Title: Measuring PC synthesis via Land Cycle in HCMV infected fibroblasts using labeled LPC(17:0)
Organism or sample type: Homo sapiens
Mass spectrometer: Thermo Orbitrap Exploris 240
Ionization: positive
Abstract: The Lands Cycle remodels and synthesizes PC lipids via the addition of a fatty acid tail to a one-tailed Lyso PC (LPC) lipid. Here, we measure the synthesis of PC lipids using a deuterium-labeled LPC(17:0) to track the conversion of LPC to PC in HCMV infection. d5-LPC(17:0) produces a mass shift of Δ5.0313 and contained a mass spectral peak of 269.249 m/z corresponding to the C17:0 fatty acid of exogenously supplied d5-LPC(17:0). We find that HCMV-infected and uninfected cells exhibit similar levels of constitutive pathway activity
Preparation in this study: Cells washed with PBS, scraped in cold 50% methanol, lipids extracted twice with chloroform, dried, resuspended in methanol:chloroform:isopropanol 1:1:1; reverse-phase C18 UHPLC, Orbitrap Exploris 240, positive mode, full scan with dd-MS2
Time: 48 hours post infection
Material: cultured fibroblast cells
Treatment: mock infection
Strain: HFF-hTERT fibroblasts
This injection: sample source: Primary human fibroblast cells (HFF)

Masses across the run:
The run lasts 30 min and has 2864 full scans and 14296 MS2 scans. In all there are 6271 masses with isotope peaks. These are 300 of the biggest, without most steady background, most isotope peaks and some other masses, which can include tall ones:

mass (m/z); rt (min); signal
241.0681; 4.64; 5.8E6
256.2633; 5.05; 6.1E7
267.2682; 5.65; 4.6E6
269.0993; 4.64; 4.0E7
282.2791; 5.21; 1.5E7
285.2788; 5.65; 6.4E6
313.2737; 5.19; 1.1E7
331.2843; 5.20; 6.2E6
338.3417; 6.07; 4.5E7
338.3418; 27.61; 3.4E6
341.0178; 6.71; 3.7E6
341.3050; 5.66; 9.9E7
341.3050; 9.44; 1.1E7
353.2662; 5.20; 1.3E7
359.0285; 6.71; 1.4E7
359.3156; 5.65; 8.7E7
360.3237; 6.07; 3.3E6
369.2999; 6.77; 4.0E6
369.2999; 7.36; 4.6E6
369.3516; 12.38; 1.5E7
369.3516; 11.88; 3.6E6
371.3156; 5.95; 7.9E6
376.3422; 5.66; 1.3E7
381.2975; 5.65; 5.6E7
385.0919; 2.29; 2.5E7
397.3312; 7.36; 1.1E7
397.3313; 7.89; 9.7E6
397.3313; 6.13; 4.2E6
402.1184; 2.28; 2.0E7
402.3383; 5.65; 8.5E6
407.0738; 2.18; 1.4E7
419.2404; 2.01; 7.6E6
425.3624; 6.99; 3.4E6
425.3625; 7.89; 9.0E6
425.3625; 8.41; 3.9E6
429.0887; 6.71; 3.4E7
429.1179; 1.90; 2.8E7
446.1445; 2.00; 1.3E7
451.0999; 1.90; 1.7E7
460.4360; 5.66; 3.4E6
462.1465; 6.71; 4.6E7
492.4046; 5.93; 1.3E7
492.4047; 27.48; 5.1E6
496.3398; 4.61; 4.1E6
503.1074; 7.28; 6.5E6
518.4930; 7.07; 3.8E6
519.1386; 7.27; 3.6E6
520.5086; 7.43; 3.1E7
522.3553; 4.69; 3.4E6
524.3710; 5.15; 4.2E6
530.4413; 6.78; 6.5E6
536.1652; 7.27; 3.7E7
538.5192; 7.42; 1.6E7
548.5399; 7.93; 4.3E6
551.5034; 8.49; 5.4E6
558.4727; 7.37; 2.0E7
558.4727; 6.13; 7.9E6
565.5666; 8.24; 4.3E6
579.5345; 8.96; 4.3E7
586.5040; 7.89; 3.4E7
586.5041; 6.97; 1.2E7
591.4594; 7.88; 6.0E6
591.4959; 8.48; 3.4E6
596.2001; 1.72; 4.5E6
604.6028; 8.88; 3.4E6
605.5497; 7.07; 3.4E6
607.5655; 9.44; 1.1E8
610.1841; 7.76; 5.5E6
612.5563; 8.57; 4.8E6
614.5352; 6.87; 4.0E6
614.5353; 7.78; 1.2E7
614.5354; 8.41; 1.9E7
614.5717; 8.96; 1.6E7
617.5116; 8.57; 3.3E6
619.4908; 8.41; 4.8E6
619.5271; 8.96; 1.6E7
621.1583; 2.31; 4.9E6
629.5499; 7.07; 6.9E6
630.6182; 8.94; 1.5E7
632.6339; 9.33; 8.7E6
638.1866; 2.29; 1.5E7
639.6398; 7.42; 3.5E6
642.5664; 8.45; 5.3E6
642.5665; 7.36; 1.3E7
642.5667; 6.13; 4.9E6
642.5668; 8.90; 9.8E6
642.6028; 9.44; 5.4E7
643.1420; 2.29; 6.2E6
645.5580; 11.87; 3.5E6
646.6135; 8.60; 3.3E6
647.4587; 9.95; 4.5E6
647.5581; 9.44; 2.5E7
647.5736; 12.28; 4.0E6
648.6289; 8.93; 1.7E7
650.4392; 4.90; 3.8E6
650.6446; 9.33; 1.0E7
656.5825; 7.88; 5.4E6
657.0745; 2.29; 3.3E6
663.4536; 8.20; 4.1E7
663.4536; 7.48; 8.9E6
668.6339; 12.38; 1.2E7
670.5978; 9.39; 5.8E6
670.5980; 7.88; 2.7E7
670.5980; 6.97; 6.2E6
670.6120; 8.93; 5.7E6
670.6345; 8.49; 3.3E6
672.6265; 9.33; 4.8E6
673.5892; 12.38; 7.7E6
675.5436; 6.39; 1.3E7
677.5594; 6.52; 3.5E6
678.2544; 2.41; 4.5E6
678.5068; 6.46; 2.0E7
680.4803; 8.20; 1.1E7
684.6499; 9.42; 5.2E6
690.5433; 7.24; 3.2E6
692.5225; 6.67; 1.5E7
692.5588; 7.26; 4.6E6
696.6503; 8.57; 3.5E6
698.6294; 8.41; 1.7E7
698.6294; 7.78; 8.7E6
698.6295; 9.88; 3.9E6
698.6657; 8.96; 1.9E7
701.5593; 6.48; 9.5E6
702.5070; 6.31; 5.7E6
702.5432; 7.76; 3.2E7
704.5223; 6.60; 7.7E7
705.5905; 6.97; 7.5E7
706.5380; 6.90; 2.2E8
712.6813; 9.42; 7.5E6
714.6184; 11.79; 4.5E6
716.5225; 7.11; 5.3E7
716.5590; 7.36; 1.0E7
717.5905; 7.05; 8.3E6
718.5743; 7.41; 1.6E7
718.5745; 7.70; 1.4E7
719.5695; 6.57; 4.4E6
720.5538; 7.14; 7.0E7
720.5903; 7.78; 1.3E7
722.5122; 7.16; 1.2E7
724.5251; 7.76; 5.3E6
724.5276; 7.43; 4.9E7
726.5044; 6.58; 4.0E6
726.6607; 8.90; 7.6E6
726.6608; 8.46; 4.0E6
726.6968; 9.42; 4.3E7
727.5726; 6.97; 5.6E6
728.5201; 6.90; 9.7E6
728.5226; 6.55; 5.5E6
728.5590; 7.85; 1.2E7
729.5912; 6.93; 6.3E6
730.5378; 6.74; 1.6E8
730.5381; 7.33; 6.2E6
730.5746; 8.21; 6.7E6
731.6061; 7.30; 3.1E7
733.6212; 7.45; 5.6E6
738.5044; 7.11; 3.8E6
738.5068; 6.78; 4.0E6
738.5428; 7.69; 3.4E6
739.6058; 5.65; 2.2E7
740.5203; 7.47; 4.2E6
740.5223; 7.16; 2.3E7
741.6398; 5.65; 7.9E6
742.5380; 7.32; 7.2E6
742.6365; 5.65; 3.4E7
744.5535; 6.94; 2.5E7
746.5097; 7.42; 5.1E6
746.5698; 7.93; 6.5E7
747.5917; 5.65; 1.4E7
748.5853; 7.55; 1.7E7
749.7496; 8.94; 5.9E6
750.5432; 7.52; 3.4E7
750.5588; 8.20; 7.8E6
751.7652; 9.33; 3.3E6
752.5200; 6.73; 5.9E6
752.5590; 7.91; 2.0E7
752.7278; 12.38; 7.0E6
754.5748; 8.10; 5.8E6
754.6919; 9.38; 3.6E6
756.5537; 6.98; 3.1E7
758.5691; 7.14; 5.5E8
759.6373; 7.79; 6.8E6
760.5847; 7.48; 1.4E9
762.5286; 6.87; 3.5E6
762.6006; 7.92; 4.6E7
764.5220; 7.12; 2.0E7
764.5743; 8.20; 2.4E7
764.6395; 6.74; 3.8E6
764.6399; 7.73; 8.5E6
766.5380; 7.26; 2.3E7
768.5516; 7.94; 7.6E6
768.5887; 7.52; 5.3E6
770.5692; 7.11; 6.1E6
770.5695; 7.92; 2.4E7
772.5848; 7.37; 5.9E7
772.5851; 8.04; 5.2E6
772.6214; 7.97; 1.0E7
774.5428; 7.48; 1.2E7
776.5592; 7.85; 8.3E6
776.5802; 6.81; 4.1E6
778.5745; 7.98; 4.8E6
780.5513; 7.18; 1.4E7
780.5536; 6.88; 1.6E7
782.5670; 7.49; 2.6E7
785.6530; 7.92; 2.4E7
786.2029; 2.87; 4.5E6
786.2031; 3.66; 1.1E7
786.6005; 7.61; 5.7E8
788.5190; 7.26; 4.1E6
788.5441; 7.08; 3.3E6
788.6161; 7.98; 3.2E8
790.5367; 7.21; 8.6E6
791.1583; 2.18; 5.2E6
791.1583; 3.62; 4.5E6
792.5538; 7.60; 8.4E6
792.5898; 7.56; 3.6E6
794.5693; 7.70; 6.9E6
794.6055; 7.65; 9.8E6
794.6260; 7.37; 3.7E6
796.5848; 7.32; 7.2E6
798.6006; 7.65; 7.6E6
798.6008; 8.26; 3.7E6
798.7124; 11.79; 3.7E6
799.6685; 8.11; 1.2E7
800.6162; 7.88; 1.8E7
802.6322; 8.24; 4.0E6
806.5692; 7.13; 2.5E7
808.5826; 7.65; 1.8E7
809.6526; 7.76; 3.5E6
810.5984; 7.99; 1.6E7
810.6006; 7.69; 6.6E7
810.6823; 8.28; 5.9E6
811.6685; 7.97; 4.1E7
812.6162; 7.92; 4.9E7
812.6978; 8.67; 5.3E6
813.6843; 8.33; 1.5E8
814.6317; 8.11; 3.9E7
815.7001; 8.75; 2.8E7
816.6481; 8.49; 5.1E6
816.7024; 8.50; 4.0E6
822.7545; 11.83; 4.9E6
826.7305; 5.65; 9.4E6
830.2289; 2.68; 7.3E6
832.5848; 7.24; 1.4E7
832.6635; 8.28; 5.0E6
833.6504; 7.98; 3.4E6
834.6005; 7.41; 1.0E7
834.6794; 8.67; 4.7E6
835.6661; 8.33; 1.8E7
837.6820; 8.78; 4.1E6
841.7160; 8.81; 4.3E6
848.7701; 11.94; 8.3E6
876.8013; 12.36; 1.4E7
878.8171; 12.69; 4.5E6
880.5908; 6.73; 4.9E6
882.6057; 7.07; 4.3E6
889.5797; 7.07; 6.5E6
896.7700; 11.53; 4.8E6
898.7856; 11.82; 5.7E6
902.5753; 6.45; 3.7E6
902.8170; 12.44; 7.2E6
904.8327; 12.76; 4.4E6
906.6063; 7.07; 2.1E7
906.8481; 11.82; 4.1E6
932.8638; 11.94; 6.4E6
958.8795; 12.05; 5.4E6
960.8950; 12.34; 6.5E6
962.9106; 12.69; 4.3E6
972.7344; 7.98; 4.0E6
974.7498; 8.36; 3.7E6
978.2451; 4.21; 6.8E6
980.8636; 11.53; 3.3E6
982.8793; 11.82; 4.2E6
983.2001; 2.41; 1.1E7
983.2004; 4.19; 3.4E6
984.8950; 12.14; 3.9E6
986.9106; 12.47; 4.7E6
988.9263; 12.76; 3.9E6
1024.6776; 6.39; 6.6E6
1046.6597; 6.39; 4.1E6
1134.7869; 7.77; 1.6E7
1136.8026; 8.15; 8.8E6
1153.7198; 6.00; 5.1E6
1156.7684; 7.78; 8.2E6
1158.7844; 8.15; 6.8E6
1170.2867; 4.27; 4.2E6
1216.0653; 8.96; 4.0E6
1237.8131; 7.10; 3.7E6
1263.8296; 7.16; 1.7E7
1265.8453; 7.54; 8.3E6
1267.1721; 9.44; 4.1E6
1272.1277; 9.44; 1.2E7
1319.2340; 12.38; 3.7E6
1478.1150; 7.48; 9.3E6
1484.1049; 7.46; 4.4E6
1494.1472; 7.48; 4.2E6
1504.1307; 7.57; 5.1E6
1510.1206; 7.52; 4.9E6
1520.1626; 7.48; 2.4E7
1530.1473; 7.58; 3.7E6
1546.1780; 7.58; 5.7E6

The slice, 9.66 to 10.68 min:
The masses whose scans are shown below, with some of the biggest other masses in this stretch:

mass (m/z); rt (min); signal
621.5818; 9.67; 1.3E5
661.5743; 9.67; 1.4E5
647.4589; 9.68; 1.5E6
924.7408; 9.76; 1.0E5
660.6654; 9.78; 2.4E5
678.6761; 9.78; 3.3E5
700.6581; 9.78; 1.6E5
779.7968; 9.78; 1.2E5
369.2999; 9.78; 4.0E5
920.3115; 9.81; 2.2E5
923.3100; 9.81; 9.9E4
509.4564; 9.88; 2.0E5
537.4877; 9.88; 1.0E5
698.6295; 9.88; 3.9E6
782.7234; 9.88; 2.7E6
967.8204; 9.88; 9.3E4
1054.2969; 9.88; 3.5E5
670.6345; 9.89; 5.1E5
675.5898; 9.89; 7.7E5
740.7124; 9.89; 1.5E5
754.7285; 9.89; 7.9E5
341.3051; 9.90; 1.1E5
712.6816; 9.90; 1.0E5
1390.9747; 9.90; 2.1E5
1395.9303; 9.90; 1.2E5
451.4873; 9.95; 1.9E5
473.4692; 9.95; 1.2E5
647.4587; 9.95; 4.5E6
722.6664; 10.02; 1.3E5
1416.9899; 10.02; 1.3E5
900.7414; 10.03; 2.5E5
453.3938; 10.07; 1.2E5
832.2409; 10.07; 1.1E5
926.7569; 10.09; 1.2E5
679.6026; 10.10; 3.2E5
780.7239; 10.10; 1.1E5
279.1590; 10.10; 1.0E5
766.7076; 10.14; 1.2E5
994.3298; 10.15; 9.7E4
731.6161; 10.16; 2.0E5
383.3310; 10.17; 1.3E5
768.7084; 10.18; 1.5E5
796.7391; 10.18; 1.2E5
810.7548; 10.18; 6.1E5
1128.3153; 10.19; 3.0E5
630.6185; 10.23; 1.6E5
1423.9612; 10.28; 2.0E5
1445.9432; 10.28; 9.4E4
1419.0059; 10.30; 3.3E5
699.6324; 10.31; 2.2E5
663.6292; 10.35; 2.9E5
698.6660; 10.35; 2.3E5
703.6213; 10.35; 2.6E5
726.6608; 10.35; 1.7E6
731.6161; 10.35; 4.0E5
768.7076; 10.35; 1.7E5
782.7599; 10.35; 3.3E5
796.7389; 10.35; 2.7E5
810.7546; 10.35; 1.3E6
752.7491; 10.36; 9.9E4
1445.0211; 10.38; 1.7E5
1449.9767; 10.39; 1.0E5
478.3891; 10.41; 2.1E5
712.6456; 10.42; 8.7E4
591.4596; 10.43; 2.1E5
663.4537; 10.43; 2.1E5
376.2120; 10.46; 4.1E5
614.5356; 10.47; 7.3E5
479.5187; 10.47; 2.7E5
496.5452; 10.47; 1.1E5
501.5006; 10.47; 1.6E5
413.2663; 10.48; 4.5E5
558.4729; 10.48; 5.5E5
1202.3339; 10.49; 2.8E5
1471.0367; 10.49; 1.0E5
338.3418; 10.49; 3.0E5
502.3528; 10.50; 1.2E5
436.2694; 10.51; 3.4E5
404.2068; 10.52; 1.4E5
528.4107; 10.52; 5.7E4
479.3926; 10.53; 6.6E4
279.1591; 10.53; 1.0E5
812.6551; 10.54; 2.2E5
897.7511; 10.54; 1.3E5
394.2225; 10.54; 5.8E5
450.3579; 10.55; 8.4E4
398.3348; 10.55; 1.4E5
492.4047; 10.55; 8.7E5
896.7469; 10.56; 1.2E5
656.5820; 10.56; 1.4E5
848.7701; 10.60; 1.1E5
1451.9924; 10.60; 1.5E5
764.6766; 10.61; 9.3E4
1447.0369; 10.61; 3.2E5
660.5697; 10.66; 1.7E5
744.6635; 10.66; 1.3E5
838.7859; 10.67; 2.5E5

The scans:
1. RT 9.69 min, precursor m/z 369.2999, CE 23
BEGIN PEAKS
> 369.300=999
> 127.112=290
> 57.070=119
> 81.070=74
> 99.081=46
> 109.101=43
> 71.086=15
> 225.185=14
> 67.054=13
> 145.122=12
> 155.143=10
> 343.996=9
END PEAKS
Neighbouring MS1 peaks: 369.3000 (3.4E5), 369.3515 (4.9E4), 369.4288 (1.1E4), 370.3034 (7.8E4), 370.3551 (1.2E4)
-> The ion is C22H41O4+. Possibly formed in the source.
Peak formulas, by exact mass:
  57.070: C4H9+
  67.054: C5H7+
  71.086: C5H11+
  81.070: C6H9+
  99.081: C6H11O+
  109.101: C8H13+
  127.112: C8H15O+
  225.185: C14H25O2+ (loss of C8H16O2)
  369.300: C22H41O4+ (precursor)

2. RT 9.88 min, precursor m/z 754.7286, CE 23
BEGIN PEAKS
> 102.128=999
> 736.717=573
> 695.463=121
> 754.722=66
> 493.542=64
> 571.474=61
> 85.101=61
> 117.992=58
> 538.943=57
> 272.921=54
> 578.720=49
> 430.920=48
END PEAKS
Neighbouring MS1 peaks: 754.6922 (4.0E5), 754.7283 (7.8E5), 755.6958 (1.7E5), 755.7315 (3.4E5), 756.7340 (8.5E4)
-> Ion C47H96NO5+, likely [M+H]+ of C47H95NO5; structure open.
Peak formulas, by exact mass:
  85.101: C6H13+
  102.128: C6H16N+
  736.717: C47H94NO4+ (loss of H2O)
  754.722: C47H96NO5+ (precursor)

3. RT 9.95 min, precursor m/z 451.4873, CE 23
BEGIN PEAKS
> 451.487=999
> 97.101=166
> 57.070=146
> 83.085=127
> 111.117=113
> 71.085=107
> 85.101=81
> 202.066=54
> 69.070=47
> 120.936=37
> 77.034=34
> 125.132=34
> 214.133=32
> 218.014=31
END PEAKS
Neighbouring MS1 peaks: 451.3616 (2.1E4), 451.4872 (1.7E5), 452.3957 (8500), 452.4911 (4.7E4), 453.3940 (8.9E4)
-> Ion C31H63O+, likely [M+H]+ of C31H62O; structure open.
Structure candidates for C31H62O [M+H]+, most likely first:
  hentriacontan-6-one, CCCCCCCCCCCCCCCCCCCCCCCCCC(=O)CCCCC (0.06)
  hentriacontan-8-one, CCCCCCCCCCCCCCCCCCCCCCCC(=O)CCCCCCC (0.05)
  none of these (0.89)
Peak formulas, by exact mass:
  57.070: C4H9+
  69.070: C5H9+
  71.085: C5H11+
  83.085: C6H11+
  85.101: C6H13+
  97.101: C7H13+
  111.117: C8H15+
  125.132: C9H17+
  451.487: C31H63O+ (precursor)

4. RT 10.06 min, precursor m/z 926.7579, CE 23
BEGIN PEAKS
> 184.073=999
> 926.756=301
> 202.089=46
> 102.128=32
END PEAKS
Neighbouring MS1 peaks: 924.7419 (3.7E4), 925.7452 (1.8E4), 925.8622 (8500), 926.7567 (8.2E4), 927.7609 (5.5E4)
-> Fragments are those of a phosphatidylcholine. Mass fits PC 46:2, C54H104NO8P, as [M+H]+.
Peak formulas, by exact mass:
  184.073: C5H15NO4P+
  926.756: C54H105NO8P+ (precursor)

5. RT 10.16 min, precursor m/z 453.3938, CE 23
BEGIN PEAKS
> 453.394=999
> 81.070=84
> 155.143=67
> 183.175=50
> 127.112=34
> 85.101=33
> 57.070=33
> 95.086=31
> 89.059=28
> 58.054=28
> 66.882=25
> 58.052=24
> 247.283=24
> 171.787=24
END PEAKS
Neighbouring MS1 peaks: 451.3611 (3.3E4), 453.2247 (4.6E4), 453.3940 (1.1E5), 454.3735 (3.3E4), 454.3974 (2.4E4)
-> Tentative composition C28H53O4+.
Structure candidates for C28H52O4 [M+H]+, most likely first:
  2-O-(9-methyldecyl) 1-O-nonyl cyclohexane-1,2-dicarboxylate, CCCCCCCCCOC(=O)C1CCCCC1C(=O)OCCCCCCCCC(C)C (0.09)
  CCCCCCCCCCCOC(=O)C1CCCCC1C(=O)OCCCCCCC(C)C (0.05)
  1-O-decyl 2-O-(8-methylnonyl) cyclohexane-1,2-dicarboxylate, CCCCCCCCCCOC(=O)C1CCCCC1C(=O)OCCCCCCCC(C)C (0.05)
  CCCCCCCCCCCCOC(=O)C1CCCCC1C(=O)OCCCCCC(C)C (0.03)
  none of these (0.78)
Peak formulas, by exact mass:
  57.070: C4H9+
  81.070: C6H9+
  85.101: C6H13+
  95.086: C7H11+
  127.112: C8H15O+
  155.143: C10H19O+
  183.175: C12H23O+
  453.394: C28H53O4+ (precursor)

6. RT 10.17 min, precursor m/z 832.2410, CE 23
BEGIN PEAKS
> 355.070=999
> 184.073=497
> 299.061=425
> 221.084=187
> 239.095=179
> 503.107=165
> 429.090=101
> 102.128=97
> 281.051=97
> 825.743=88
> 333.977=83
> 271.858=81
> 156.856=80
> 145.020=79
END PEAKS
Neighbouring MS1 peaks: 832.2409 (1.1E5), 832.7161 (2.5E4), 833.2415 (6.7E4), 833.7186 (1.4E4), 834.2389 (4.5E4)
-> Likely siloxane background ion.

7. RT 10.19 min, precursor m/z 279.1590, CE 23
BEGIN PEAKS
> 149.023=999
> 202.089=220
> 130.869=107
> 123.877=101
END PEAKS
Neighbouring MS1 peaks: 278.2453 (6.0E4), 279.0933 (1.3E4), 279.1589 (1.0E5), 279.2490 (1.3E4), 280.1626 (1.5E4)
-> Ion C16H23O4+, likely [M+H]+ of C16H22O4; structure open.
Structure candidates for C16H22O4 [M+H]+, most likely first:
  Dibutyl phthalate, CCCCOC(=O)c1ccccc1C(=O)OCCCC (0.34)
  Diisobutyl phthalate, CC(C)COC(=O)c1ccccc1C(=O)OCC(C)C (0.07)
  Octyl hydrogen phthalate, CCCCCCCCOC(=O)c1ccccc1C(=O)O (0.05)
  MEHP, CCCCC(CC)COC(=O)c1ccccc1C(=O)O (0.04)
  none of these (0.50)
Peak formulas, by exact mass:
  149.023: C8H5O3+ (loss of C8H18O)

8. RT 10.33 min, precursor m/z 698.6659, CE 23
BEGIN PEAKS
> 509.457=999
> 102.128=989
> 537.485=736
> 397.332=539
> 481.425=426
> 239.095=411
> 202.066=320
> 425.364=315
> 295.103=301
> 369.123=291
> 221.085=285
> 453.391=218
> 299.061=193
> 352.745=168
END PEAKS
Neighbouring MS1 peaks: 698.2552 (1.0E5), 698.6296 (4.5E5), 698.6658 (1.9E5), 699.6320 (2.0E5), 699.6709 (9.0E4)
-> Tentative composition C43H88NO5+. Some main peaks are unassigned, so the spectrum may be mixed. The spectrum may be mixed.

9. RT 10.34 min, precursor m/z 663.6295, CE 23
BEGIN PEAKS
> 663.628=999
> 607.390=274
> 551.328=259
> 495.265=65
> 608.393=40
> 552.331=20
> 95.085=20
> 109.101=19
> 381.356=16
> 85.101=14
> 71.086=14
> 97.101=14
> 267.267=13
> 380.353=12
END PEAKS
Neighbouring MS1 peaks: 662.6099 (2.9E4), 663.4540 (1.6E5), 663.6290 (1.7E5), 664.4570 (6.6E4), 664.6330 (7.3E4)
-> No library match. No confident formula. The spectrum may be mixed.

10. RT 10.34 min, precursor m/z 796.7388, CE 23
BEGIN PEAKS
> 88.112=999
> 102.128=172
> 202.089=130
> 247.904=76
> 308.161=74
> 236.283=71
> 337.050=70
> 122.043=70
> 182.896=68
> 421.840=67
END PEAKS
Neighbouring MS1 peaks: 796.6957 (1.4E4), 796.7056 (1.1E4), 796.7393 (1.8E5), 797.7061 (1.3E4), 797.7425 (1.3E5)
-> The ion is C49H98NO6+.

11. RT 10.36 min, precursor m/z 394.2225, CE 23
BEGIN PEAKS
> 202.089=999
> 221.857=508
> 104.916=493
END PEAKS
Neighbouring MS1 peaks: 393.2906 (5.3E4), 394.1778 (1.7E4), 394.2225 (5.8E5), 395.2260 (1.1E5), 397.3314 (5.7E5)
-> Tentative composition C21H32NO6+. This ion alone may not settle the call.

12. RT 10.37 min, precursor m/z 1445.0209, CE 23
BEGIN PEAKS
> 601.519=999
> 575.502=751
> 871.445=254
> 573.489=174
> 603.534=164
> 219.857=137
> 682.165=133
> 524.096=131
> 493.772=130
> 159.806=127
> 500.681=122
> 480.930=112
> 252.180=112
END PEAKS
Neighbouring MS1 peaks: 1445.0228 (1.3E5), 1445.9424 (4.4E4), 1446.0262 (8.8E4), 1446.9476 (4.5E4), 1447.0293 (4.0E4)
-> The ion is C79H148NO17P2+. Some main peaks are unassigned, so the spectrum may be mixed.

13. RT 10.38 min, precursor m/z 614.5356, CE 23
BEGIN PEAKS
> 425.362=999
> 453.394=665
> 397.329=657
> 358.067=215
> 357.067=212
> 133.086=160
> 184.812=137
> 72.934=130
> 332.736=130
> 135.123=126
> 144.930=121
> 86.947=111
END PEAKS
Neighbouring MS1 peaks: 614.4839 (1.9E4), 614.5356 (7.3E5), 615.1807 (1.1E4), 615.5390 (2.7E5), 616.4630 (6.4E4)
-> The ion is C36H72NO6+. This scan alone may not settle the call.

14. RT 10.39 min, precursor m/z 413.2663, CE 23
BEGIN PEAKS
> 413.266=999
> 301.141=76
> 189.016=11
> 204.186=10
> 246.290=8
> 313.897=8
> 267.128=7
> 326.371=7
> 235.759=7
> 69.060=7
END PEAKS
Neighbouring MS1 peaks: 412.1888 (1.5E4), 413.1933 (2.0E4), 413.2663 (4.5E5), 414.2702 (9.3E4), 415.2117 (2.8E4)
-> [M+Na]+ of C24H38O4; a weak lead is Dioctyl Phthalate, CCCCCCCCOC(=O)c1ccccc1C(=O)OCCCCCCCC or something close to it. Class: Benzene and substituted derivatives.
Peak formulas, by exact mass:
  189.016: C8H6NaO4+
  204.186: C15H24+•
  301.141: C16H22NaO4+ (loss of C8H16)
  413.266: C24H38NaO4+ (precursor)

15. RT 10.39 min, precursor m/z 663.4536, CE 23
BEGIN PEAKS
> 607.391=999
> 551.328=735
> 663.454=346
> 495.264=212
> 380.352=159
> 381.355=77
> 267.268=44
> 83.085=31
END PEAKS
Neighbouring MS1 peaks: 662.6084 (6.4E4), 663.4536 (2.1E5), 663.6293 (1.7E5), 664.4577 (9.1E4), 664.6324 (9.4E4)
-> [M+H]+ of C42H63O4P, probably Tris(2,4-di-tert-butylphenyl)phosphate, CC(C)(C)c1ccc(OP(=O)(Oc2ccc(C(C)(C)C)cc2C(C)(C)C)Oc2ccc(C(C)(C)C)cc2C(C)(C)C)c(C(C)(C)C)c1.
Structure candidates for C42H63O4P [M+H]+, most likely first:
  Tris(2,4-di-tert-butylphenyl)phosphate, CC(C)(C)c1ccc(OP(=O)(Oc2ccc(C(C)(C)C)cc2C(C)(C)C)Oc2ccc(C(C)(C)C)cc2C(C)(C)C)c(C(C)(C)C)c1 (0.78)
  none of these (0.22)
Peak formulas, by exact mass:
  267.268: C18H35O+
  495.264: C30H40O4P+ (loss of C12H24)
  551.328: C34H48O4P+ (loss of C8H16)
  607.391: C38H56O4P+ (loss of C4H8)
  663.454: C42H64O4P+ (precursor)

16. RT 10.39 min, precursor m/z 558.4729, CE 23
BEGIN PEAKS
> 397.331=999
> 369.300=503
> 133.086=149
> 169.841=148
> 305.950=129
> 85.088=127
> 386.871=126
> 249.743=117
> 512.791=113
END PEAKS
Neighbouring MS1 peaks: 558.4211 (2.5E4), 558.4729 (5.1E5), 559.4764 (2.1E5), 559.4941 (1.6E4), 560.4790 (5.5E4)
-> Tentative composition C32H64NO6+.
Peak formulas, by exact mass:
  369.300: C22H41O4+ (loss of C10H23NO2)
  397.331: C24H45O4+ (loss of C8H19NO2)

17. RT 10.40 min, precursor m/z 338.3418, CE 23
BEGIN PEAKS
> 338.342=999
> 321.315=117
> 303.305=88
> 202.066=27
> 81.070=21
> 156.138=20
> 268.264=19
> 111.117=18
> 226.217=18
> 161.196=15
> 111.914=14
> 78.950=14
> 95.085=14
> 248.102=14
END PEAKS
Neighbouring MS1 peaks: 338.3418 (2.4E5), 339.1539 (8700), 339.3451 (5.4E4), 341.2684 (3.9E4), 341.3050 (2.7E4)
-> Ion C22H44NO+, likely [M+H]+ of C22H43NO; structure open.
Peak formulas, by exact mass:
  81.070: C6H9+
  95.085: C7H11+
  111.117: C8H15+
  156.138: C9H18NO+ (loss of C13H26)
  226.217: C14H28NO+ (loss of C8H16)
  268.264: C17H34NO+ (loss of C5H10)
  303.305: C22H39+ (loss of H2O + NH3)
  321.315: C22H41O+ (loss of NH3)
  338.342: C22H44NO+ (precursor)

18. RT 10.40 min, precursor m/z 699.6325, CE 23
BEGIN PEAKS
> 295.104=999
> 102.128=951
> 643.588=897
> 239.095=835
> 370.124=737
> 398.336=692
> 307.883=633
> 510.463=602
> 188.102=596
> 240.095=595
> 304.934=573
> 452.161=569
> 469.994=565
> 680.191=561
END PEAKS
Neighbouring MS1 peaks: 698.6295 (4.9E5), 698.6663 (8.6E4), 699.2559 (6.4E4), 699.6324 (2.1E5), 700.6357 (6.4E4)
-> The ion is C42H84NO6+. The selected precursor is its M+1 isotope peak.

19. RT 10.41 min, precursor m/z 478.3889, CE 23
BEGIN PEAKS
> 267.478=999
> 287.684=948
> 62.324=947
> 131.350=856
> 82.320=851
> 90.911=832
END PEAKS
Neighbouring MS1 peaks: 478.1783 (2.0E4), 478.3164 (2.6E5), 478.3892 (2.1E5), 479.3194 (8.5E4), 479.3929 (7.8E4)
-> Tentative composition C29H52NO4+. This scan alone may not settle the call. Some main peaks are unassigned, so the spectrum may be mixed. The spectrum may be mixed.

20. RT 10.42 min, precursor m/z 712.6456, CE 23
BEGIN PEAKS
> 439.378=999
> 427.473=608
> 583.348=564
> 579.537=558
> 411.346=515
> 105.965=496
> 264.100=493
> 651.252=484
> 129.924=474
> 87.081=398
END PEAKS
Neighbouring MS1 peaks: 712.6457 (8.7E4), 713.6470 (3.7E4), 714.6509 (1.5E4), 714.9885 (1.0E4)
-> Tentative composition C43H86NO6+.

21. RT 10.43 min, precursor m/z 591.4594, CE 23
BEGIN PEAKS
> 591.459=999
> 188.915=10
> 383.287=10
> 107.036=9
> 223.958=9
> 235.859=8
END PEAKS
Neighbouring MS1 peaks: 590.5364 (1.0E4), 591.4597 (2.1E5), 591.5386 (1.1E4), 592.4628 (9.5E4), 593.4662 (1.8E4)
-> Tentative composition C34H64NaO6+. This scan alone may not settle the call.

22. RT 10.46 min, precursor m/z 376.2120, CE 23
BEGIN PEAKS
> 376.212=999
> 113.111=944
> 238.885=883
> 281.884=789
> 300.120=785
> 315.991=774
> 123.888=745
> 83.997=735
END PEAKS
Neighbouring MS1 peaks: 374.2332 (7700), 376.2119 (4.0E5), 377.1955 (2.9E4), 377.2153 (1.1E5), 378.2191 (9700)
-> Tentative composition C21H30NO5+. This scan alone may not settle the call. Some main peaks are unassigned, so the spectrum may be mixed.

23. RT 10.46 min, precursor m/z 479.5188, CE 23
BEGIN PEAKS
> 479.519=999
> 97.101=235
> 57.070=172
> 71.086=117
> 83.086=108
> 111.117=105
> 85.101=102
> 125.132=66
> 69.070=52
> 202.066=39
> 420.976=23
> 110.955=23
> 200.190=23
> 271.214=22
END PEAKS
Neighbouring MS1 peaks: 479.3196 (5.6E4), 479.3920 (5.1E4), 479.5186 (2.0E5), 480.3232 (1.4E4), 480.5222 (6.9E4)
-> Ion C33H67O+, likely [M+H]+ of C33H66O; structure open.
Peak formulas, by exact mass:
  57.070: C4H9+
  69.070: C5H9+
  71.086: C5H11+
  83.086: C6H11+
  85.101: C6H13+
  97.101: C7H13+
  111.117: C8H15+
  125.132: C9H17+
  479.519: C33H67O+ (precursor)

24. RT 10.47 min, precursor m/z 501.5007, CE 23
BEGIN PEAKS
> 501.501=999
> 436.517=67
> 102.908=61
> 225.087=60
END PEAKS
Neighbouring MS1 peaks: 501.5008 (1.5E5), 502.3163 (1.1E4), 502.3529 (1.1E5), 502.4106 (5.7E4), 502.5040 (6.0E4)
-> Appears at about the same time as scan 23, and the two masses fit one molecule, C33H66O, as [M+H]+ there and [M+Na]+ here. So this ion is probably C33H66NaO+.

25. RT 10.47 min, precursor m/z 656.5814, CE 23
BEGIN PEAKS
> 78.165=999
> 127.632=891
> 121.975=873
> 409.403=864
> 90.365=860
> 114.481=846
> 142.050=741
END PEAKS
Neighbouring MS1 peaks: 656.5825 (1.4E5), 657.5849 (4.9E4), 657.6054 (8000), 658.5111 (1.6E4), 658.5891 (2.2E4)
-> Tentative composition C39H78NO6+. Some main peaks are unassigned, so the spectrum may be mixed.

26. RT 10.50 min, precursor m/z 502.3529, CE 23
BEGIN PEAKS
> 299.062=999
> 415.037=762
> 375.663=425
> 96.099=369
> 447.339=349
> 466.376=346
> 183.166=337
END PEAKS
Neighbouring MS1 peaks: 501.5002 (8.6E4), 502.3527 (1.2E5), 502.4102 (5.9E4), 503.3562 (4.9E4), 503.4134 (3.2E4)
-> Likely siloxane background ion. This scan alone may not settle the call.

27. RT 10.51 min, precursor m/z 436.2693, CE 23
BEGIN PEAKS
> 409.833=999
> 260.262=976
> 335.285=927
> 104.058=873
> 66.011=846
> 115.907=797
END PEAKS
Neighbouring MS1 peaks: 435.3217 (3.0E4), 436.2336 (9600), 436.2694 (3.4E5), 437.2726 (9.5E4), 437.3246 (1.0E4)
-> Tentative composition C24H38NO6+. This scan alone may not settle the call. Some main peaks are unassigned, so the spectrum may be mixed.

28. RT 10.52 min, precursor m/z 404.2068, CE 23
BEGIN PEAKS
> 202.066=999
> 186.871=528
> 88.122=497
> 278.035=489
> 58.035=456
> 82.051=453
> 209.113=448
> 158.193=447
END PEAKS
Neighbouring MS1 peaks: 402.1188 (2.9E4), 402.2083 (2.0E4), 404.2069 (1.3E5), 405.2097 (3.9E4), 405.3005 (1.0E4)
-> Tentative composition C22H30NO6+. Some main peaks are unassigned, so the spectrum may be mixed.

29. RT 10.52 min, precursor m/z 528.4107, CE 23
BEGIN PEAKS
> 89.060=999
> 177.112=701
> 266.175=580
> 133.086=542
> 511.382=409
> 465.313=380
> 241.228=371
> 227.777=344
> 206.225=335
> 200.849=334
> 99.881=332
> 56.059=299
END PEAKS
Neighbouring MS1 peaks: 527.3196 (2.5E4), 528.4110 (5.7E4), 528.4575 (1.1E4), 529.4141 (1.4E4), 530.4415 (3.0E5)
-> Tentative composition C26H58NO9+.
Peak formulas, by exact mass:
  89.060: C4H9O2+
  133.086: C6H13O3+
  177.112: C8H17O4+
  266.175: C15H24NO3+
  511.382: C26H55O9+ (loss of NH3)

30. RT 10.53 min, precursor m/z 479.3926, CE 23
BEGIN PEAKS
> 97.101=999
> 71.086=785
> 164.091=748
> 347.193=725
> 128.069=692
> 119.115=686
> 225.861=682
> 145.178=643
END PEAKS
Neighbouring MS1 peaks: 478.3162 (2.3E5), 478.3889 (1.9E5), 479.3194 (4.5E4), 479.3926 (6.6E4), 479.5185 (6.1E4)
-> Tentative composition C29H52NO4+. The selected precursor is its M+1 isotope peak. The spectrum may be mixed.

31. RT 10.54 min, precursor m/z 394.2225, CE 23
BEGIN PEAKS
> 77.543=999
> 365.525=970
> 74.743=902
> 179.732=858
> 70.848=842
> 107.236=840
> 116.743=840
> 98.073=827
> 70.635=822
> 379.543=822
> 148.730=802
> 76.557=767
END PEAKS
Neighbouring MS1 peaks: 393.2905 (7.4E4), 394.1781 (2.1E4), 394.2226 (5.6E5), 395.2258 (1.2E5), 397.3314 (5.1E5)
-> Tentative composition C21H32NO6+. This ion alone may not settle the call. Some main peaks are unassigned, so the spectrum may be mixed.

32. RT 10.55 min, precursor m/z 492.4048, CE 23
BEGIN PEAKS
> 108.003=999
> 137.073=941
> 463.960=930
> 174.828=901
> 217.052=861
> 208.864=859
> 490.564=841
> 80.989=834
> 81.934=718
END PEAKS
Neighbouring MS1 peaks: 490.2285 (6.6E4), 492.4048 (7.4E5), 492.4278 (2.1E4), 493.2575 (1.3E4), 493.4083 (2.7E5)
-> Tentative composition C30H54NO4+. This scan alone may not settle the call. Some main peaks are unassigned, so the spectrum may be mixed.

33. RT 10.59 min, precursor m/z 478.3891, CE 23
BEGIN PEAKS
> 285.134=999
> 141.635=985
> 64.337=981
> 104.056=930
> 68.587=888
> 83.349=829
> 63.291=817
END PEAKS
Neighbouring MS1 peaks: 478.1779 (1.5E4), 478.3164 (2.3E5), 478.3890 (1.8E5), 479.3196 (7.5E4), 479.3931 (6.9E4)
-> Tentative composition C29H52NO4+. This scan alone may not settle the call. Some main peaks are unassigned, so the spectrum may be mixed. The spectrum may be mixed.

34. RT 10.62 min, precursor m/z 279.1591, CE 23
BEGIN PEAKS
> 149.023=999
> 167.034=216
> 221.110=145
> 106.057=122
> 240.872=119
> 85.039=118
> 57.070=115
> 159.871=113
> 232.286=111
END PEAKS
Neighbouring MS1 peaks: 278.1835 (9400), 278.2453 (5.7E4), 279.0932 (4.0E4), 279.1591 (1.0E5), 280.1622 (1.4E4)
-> [M+H]+ of C16H22O4; a weak lead is Diisobutyl phthalate, CC(C)COC(=O)c1ccccc1C(=O)OCC(C)C or something close to it.
Peak formulas, by exact mass:
  57.070: C4H9+
  149.023: C8H5O3+ (loss of C8H18O)
  167.034: C8H7O4+ (loss of C8H16)

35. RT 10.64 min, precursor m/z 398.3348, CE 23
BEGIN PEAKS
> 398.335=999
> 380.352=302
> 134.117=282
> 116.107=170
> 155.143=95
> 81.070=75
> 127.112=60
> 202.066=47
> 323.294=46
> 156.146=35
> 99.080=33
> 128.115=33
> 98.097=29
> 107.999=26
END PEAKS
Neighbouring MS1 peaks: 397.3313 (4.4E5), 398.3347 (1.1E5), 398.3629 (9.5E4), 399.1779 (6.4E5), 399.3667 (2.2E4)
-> The ion is C24H45O4+. The selected precursor is its M+1 isotope peak.

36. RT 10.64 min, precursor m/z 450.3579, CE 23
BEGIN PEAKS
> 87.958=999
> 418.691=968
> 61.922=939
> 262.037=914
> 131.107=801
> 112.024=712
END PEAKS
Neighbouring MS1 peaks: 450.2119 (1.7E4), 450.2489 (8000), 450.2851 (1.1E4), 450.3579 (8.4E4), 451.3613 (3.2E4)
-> Tentative composition C27H48NO4+. Some main peaks are unassigned, so the spectrum may be mixed.

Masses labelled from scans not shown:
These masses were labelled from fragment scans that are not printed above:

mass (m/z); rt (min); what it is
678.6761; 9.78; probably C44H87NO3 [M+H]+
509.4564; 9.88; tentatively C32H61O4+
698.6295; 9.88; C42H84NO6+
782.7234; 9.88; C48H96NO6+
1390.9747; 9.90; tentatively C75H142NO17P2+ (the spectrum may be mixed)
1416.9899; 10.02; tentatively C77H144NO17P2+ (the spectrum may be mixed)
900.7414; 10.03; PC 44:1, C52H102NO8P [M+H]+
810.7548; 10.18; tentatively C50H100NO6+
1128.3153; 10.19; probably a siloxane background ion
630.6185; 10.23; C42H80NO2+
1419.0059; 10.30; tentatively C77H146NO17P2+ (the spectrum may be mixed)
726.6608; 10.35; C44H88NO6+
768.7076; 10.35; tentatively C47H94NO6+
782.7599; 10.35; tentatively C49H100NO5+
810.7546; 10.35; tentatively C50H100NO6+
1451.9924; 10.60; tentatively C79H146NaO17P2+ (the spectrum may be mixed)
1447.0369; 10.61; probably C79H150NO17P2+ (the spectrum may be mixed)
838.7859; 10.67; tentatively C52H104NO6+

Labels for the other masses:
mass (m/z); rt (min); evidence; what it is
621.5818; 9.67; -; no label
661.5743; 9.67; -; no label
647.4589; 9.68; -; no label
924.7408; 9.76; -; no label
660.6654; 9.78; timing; probably [M+H-H2O]+ of the molecule that gives 678.6761 (C44H87NO3)
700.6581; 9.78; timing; probably [M+Na]+ of the molecule that gives 678.6761 (C44H87NO3)
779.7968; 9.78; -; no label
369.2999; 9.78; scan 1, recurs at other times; C22H41O4+ (perhaps background, or a peak's tail)
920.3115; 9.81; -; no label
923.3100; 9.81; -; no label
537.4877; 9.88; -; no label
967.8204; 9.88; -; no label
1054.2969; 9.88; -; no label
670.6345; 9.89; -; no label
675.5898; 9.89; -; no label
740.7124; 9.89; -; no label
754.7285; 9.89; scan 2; probably C47H95NO5 [M+H]+
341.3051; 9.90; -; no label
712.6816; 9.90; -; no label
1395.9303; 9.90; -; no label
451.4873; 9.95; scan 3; probably C31H62O [M+H]+
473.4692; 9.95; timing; probably [M+Na]+ of the molecule that gives 451.4873 (C31H62O)
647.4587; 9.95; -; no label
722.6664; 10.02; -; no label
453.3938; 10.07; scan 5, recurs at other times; tentatively C28H53O4+ (perhaps background, or a peak's tail)
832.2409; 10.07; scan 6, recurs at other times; probably a siloxane background ion (perhaps background, or a peak's tail)
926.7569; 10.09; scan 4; PC 46:2, C54H104NO8P [M+H]+
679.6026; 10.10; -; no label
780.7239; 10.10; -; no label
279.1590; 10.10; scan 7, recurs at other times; probably C16H22O4 [M+H]+ (perhaps background, or a peak's tail)
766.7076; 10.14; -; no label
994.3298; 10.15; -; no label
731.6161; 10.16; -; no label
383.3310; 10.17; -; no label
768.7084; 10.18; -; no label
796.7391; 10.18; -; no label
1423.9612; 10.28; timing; probably [M+Na]+ of the molecule that gives 1419.0059 (tentatively C77H142O17P2)
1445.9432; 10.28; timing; probably [M+2Na-H]+ of the molecule that gives 1419.0059 (tentatively C77H142O17P2)
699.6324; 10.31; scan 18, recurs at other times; perhaps an isotope peak of C42H84NO6+ (perhaps background, or a peak's tail)
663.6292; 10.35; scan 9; no label
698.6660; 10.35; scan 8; tentatively C43H88NO5+ (the spectrum may be mixed)
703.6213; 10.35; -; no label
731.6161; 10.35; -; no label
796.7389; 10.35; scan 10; C49H98NO6+
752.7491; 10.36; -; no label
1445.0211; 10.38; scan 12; probably C79H148NO17P2+ (the spectrum may be mixed)
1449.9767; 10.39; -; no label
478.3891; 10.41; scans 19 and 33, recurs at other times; tentatively C29H52NO4+ (the spectrum may be mixed) (perhaps background, or a peak's tail)
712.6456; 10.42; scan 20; tentatively C43H86NO6+
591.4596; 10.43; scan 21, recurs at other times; tentatively C34H64NaO6+ (perhaps background, or a peak's tail)
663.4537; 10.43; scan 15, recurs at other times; likely Tris(2,4-di-tert-butylphenyl)phosphate, C42H63O4P [M+H]+, usually a lab contaminant (perhaps background, or a peak's tail)
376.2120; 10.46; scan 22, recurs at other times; tentatively C21H30NO5+ (the spectrum may be mixed) (perhaps background, or a peak's tail)
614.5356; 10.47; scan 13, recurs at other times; probably C36H72NO6+ (perhaps background, or a peak's tail)
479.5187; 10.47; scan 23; probably C33H66O [M+H]+
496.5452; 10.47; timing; probably [M+NH4]+ of the molecule that gives 479.5187 (C33H66O)
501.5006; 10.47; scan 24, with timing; probably [M+Na]+ of the molecule that gives 479.5187 (C33H66O)
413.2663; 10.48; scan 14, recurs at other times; tentatively Dioctyl Phthalate or an isomer, C24H38O4 [M+Na]+, usually a lab contaminant (perhaps background, or a peak's tail)
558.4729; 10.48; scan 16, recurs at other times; tentatively C32H64NO6+ (perhaps background, or a peak's tail)
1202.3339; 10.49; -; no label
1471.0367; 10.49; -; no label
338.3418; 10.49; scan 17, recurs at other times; probably C22H43NO [M+H]+ (perhaps background, or a peak's tail)
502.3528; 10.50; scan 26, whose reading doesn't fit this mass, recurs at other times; no label (perhaps background, or a peak's tail)
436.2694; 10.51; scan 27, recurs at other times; tentatively C24H38NO6+ (the spectrum may be mixed) (perhaps background, or a peak's tail)
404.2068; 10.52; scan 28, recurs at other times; tentatively C22H30NO6+ (the spectrum may be mixed) (perhaps background, or a peak's tail)
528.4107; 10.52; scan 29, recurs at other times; tentatively C26H58NO9+ (perhaps background, or a peak's tail)
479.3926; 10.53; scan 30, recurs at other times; perhaps an isotope peak of C29H52NO4+ (perhaps background, or a peak's tail)
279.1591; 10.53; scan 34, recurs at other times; tentatively Diisobutyl phthalate or an isomer, C16H22O4 [M+H]+, usually a lab contaminant (perhaps background, or a peak's tail)
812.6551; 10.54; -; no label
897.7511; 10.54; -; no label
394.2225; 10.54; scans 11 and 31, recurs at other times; tentatively C21H32NO6+ (perhaps background, or a peak's tail)
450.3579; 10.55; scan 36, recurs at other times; tentatively C27H48NO4+ (the spectrum may be mixed) (perhaps background, or a peak's tail)
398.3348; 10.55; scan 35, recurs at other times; perhaps an isotope peak of C24H45O4+ (perhaps background, or a peak's tail)
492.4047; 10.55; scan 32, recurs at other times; tentatively C30H54NO4+ (the spectrum may be mixed) (perhaps background, or a peak's tail)
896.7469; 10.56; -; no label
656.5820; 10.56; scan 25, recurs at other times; tentatively C39H78NO6+ (the spectrum may be mixed) (perhaps background, or a peak's tail)
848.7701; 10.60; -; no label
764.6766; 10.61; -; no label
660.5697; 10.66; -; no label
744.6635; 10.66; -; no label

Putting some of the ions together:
- At 9.78 min, 3 masses probably come from one molecule, C44H87NO3: 678.6761 [M+H]+, 700.6581 [M+Na]+ and 660.6654 [M+H-H2O]+.
- At 9.95 min, 2 masses probably come from one molecule, C31H62O: 451.4873 [M+H]+ and 473.4692 [M+Na]+.
- At 10.30 min, 3 masses probably come from one molecule, C77H142O17P2: 1419.0059 [M+NH4]+, 1423.9612 [M+Na]+ and 1445.9432 [M+2Na-H]+.
- At 10.47 min, 3 masses probably come from one molecule, C33H66O: 479.5187 [M+H]+, 501.5006 [M+Na]+ and 496.5452 [M+NH4]+.